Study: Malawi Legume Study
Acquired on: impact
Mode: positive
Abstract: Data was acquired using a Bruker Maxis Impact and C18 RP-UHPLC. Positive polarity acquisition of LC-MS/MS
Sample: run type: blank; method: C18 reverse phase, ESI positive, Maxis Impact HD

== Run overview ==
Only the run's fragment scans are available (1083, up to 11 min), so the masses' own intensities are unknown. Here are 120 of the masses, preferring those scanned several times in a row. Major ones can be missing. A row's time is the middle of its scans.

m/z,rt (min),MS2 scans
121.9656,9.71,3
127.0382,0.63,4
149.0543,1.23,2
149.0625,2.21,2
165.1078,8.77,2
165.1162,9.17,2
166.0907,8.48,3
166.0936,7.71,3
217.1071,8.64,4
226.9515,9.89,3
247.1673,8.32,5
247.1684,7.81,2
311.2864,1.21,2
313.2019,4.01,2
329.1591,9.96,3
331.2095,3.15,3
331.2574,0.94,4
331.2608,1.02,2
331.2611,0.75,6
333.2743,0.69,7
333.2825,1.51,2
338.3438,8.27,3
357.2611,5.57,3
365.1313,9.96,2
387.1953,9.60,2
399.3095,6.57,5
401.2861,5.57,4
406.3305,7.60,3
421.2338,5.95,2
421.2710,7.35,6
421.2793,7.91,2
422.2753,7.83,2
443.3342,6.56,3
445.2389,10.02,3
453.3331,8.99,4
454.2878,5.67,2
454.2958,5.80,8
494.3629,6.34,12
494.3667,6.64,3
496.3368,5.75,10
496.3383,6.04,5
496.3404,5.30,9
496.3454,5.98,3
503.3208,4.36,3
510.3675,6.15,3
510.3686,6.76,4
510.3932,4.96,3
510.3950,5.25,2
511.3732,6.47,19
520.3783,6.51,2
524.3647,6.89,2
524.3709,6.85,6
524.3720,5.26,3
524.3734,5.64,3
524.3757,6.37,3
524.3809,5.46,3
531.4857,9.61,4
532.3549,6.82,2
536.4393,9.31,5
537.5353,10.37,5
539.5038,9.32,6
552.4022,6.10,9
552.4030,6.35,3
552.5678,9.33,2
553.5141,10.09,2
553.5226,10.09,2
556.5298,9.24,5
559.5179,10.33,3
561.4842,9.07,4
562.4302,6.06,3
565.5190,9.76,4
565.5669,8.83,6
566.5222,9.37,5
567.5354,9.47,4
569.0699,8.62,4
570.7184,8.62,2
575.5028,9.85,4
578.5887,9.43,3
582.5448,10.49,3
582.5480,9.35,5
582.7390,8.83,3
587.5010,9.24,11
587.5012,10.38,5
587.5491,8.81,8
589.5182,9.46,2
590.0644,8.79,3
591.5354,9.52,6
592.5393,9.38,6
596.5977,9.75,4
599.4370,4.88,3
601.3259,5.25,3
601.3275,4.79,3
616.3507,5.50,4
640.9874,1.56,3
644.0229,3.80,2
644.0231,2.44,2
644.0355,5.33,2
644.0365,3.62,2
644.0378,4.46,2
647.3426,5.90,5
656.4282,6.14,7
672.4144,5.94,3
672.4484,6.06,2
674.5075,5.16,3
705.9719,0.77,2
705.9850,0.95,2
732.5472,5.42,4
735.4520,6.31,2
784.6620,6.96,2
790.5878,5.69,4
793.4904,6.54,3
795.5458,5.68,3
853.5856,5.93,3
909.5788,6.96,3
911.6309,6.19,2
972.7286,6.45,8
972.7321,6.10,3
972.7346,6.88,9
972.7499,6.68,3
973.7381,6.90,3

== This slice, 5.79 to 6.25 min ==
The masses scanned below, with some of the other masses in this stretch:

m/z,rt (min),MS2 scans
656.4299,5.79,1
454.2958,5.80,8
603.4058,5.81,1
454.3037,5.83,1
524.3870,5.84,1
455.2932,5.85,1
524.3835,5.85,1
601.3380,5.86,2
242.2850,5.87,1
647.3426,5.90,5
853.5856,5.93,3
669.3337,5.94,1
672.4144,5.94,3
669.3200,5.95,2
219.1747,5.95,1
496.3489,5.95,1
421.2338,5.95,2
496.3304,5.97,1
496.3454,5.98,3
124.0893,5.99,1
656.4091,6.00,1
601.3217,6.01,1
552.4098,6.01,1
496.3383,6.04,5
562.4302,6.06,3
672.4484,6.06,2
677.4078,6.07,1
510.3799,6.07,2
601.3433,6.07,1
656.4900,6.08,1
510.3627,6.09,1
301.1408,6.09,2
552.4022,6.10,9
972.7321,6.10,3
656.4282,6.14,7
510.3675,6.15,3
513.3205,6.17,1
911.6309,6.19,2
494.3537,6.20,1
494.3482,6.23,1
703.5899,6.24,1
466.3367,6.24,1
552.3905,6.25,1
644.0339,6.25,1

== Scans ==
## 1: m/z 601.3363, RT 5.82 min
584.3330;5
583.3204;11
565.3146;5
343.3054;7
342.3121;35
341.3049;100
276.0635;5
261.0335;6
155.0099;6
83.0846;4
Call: Probably LPI 18:0, C27H53O12P, as [M+H]+. (p = 0.74).
Peak formulas, by exact mass: 83.0846: C6H11+ | 155.0099: C3H8O5P+ | 341.3049: C21H41O3+ | 565.3146: C27H50O10P+ | 583.3204: C27H52O11P+

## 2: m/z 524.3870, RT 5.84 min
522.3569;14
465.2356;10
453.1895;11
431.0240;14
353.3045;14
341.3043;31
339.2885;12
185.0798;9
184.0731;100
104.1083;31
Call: Low-mass fragments fit 104.1083 C5H14NO+.

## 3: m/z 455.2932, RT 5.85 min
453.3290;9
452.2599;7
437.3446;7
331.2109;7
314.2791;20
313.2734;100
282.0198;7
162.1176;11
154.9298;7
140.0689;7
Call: Tentative composition C21H45NO7P+. What was isolated is the M+1 isotope of that ion. (p = 0.71)

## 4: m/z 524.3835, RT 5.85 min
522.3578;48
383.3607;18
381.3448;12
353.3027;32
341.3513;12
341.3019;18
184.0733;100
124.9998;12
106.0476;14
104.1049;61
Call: No confident match or formula.

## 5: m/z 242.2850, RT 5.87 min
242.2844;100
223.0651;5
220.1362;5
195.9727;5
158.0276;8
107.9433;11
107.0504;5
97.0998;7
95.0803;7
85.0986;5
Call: Tentative composition C16H36N+.

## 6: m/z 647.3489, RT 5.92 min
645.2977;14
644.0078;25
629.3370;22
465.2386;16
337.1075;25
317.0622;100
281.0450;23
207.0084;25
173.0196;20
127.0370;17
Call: Mass differences fit H2O to 629.3370.

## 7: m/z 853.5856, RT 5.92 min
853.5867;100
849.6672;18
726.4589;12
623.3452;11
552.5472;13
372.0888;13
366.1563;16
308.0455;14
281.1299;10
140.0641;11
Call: Composition C42H86NaO15+; not identified further. This ion alone may not settle the call.

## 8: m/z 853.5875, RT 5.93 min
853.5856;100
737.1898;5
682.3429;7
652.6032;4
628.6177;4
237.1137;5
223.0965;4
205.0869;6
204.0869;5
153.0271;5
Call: Composition C42H86NaO15+; not identified further. This ion alone may not settle the call.

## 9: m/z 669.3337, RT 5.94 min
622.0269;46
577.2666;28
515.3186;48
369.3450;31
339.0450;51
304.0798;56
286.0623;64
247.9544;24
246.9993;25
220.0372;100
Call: Unknown.

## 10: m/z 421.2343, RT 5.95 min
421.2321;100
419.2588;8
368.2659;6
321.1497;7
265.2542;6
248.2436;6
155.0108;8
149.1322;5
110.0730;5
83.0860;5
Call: Composition C18H39NaO7P+; not identified further. A better scan would help confirm this.

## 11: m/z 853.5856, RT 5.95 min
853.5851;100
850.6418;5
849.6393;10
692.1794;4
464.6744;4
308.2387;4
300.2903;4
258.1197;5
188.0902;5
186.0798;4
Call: Composition C42H86NaO15+; not identified further. This ion alone may not settle the call.

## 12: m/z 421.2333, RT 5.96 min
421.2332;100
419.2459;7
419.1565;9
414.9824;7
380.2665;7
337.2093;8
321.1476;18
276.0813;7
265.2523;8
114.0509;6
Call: Tentative composition C18H39NaO7P+. A better scan would help confirm this.

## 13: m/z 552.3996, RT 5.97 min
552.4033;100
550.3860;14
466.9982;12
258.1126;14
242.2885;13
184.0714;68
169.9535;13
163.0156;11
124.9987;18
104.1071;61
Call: LPC 20:0, C28H58NO7P, [M+H]+; lysophosphatidylcholine by its class-specific fragments.
Peak formulas, by exact mass: 104.1071: C5H14NO+ | 124.9987: C2H6O4P+ | 163.0156: C5H8O4P+ | 552.4033: C28H59NO7P+ (precursor)

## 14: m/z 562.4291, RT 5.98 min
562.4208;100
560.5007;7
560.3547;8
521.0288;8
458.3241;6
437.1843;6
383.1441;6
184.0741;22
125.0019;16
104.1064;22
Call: Low-mass fragments fit 104.1064 C5H14NO+.

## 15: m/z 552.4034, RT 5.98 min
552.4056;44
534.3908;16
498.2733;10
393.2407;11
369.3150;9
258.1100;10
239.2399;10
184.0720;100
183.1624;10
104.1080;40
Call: LPC 20:0, C28H58NO7P, [M+H]+; lysophosphatidylcholine by its class-specific fragments.
Peak formulas, by exact mass: 104.1080: C5H14NO+ | 184.0720: C5H15NO4P+ | 258.1100: C8H21NO6P+ | 369.3150: C26H41O+ | 393.2407: C19H38O6P+ | 534.3908: C28H57NO6P+ | 552.4056: C28H59NO7P+ (precursor)

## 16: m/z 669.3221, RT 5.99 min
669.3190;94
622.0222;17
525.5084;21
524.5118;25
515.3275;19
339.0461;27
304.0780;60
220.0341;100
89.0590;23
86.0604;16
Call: Low-mass fragments fit 89.0590 C4H9O2+, 86.0604 C4H8NO+.

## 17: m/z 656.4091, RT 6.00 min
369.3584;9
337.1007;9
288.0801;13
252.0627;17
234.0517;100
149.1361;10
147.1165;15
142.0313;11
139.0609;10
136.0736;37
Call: Low-mass fragments fit 147.1165 C11H15+.

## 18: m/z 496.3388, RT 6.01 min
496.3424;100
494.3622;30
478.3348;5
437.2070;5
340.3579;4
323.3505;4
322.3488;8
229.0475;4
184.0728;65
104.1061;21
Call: Fragments are those of a lysophosphatidylcholine. Mass fits LPC 16:0, C24H50NO7P, as [M+H]+.
Peak formulas, by exact mass: 104.1061: C5H14NO+ | 184.0728: C5H15NO4P+ | 229.0475: C6H14O7P+ | 322.3488: C22H44N+ | 340.3579: C22H46NO+ | 496.3424: C24H51NO7P+ (precursor)

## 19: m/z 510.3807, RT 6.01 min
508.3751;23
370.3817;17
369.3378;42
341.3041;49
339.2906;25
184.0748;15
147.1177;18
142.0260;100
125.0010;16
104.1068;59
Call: Low-mass fragments fit 147.1177 C11H15+, 104.1068 C5H14NO+.

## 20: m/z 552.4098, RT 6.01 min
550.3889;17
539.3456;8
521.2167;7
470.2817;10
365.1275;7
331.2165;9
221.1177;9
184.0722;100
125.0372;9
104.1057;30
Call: Not annotated.

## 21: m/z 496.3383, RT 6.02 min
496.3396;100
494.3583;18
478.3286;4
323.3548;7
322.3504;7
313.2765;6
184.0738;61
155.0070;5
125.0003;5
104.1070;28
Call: Level 3: LPC 16:0 | C24H50NO7P | [M+H]+.
Peak formulas, by exact mass: 104.1070: C5H14NO+ | 125.0003: C2H6O4P+ | 184.0738: C5H15NO4P+ | 478.3286: C24H49NO6P+ | 496.3396: C24H51NO7P+ (precursor)

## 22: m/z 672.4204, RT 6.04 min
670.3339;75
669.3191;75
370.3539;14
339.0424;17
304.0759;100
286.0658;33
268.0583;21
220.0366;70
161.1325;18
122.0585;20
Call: Low-mass fragments fit 161.1325 C12H17+.

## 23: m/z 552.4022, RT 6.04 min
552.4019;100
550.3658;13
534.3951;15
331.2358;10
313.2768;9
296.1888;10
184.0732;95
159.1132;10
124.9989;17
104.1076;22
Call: lysophosphatidylcholine; LPC 20:0; C28H58NO7P; [M+H]+.
Peak formulas, by exact mass: 104.1076: C5H14NO+ | 124.9989: C2H6O4P+ | 184.0732: C5H15NO4P+ | 534.3951: C28H57NO6P+ | 552.4019: C28H59NO7P+ (precursor)

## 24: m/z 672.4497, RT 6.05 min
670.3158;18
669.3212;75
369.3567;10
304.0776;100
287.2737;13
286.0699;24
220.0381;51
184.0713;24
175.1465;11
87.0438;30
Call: Low-mass fragments fit 87.0438 C4H7O2+.

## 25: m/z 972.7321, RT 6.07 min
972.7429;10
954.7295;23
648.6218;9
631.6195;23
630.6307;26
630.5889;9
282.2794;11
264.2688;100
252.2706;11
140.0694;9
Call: Probably Hex2Cer 42:2;O2, C54H101NO13, as [M+H]+. (p = 0.85).
Peak formulas, by exact mass: 252.2706: C17H34N+ | 264.2688: C18H34N+ | 282.2794: C18H36NO+ | 954.7295: C54H100NO12+ | 972.7429: C54H102NO13+ (precursor)

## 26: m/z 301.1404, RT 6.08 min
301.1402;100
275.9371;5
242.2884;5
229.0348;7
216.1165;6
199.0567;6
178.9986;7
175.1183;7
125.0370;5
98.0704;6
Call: Tentative composition C16H22NaO4+. A better scan would help confirm this.

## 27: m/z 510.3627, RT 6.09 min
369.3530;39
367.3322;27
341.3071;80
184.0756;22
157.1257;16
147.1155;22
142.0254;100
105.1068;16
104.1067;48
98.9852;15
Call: Tentative composition C25H52NO9+. A better scan would help confirm this. (p = 0.70).
Peak formulas, by exact mass: 184.0756: C12H10NO+ | 341.3071: C21H41O3+

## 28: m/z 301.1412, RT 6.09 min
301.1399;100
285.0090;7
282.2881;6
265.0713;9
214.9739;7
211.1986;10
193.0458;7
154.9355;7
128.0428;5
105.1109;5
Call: Tentative composition C16H22NaO4+. A better scan would help confirm this.

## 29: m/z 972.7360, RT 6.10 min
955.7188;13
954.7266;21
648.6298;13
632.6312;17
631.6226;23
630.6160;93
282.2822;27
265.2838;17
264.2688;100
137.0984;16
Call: Ion C54H102NO13+, likely [M+H]+ of C54H101NO13; structure open. (p = 0.98). Likely class: Sphingolipids.
Peak formulas, by exact mass: 264.2688: C18H34N+ | 630.6160: C42H80NO2+ | 632.6312: C42H82NO2+ | 648.6298: C42H82NO3+ | 954.7266: C54H100NO12+

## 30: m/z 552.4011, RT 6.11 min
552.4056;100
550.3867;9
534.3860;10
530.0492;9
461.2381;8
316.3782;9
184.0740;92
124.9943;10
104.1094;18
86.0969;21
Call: Ion C28H59NO7P+, likely [M+H]+ of C28H58NO7P; structure open. (p = 0.82). Likely class: Glycerophospholipids.
Peak formulas, by exact mass: 86.0969: C5H12N+ | 184.0740: C5H15NO4P+ | 552.4056: C28H59NO7P+ (precursor)

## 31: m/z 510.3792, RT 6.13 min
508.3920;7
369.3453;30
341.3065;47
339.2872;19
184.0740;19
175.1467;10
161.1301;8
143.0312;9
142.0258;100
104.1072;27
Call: Tentative composition C29H52NO6+. A better scan would help confirm this. (p = 0.75).
Peak formulas, by exact mass: 104.1072: C5H14NO+ | 339.2872: C21H39O3+ | 341.3065: C21H41O3+

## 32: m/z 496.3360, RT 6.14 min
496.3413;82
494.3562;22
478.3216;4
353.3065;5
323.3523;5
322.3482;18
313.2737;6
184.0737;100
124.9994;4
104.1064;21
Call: Tentative composition C24H51NO7P+. (p = 0.88). Likely class: Glycerophospholipids. A better scan would help confirm this.
Peak formulas, by exact mass: 104.1064: C5H14NO+ | 184.0737: C5H15NO4P+ | 313.2737: C19H37O3+ | 322.3482: C22H44N+ | 353.3065: C22H41O3+ | 496.3413: C24H51NO7P+ (precursor)

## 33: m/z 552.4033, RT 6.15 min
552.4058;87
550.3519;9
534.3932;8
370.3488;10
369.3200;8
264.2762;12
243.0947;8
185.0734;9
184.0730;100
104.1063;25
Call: Lipid: LPC 20:0 (C28H58NO7P, [M+H]+).
Peak formulas, by exact mass: 104.1063: C5H14NO+ | 184.0730: C5H15NO4P+ | 370.3488: C26H44N+ | 534.3932: C28H57NO6P+ | 552.4058: C28H59NO7P+ (precursor)

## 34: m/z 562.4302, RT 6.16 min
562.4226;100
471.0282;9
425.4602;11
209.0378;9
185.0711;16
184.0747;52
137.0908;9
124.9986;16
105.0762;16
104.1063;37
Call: Low-mass fragments fit 104.1063 C5H14NO+.

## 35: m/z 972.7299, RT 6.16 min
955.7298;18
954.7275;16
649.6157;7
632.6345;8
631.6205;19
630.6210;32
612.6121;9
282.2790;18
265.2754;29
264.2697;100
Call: Probably Hex2Cer 42:2;O2, C54H101NO13, as [M+H]+. (p = 0.77).
Peak formulas, by exact mass: 264.2697: C18H34N+ | 282.2790: C18H36NO+ | 612.6121: C42H78NO+ | 630.6210: C42H80NO2+ | 632.6345: C42H82NO2+ | 649.6157: C42H81O4+ | 954.7275: C54H100NO12+

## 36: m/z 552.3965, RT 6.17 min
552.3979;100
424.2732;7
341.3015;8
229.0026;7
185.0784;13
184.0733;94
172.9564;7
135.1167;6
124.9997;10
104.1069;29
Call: Low-mass fragments fit 135.1167 C10H15+, 104.1069 C5H14NO+.

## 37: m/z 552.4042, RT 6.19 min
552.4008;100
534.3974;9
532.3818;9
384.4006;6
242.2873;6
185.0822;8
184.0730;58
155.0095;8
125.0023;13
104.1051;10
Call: Ion C28H59NO7P+, likely [M+H]+ of C28H58NO7P; structure open. (p = 0.81). Likely class: Glycerophospholipids.
Peak formulas, by exact mass: 155.0095: C3H8O5P+ | 184.0730: C5H15NO4P+ | 185.0822: C9H13O4+ | 552.4008: C28H59NO7P+ (precursor)

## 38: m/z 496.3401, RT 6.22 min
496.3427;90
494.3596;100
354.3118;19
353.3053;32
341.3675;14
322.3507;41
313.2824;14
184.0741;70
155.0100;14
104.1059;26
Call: LPC 16:0, C24H50NO7P, [M+H]+; lysophosphatidylcholine by its class-specific fragments.
Peak formulas, by exact mass: 104.1059: C5H14NO+ | 155.0100: C3H8O5P+ | 184.0741: C5H15NO4P+ | 353.3053: C22H41O3+ | 496.3427: C24H51NO7P+ (precursor)

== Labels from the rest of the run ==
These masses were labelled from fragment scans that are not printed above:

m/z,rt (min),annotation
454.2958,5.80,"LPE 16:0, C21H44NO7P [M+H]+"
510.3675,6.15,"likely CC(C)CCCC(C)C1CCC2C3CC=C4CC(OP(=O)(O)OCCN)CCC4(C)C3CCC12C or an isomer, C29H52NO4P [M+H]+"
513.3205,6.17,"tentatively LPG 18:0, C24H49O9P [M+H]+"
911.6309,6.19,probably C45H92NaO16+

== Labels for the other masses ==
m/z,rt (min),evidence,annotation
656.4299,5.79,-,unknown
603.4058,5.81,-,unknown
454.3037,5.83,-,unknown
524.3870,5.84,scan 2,unknown
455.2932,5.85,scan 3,perhaps an isotope peak of C21H45NO7P+
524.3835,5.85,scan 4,unknown
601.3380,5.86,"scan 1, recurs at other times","likely LPI 18:0, C27H53O12P [M+H]+ (perhaps background, or a peak's tail)"
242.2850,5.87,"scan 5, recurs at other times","tentatively C16H36N+ (perhaps background, or a peak's tail)"
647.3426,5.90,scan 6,unknown
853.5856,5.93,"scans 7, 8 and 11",probably C42H86NaO15+
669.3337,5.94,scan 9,unknown
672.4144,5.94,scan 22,unknown
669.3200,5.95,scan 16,unknown
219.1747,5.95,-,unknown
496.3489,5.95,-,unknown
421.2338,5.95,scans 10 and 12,probably C18H39NaO7P+
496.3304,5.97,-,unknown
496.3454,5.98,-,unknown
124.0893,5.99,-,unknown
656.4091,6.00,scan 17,unknown
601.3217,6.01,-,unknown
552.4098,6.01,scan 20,unknown
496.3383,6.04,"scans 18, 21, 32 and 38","LPC 16:0, C24H50NO7P [M+H]+"
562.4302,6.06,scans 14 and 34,unknown
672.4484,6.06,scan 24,unknown
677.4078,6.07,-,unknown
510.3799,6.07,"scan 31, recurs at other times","tentatively C29H52NO6+ (perhaps background, or a peak's tail)"
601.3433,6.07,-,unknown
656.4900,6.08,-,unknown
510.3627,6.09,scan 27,tentatively C25H52NO9+
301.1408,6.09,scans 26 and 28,tentatively C16H22NaO4+
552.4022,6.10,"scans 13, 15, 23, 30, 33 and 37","LPC 20:0, C28H58NO7P [M+H]+"
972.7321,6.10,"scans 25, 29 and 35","likely Hex2Cer 42:2;O2, C54H101NO13 [M+H]+"
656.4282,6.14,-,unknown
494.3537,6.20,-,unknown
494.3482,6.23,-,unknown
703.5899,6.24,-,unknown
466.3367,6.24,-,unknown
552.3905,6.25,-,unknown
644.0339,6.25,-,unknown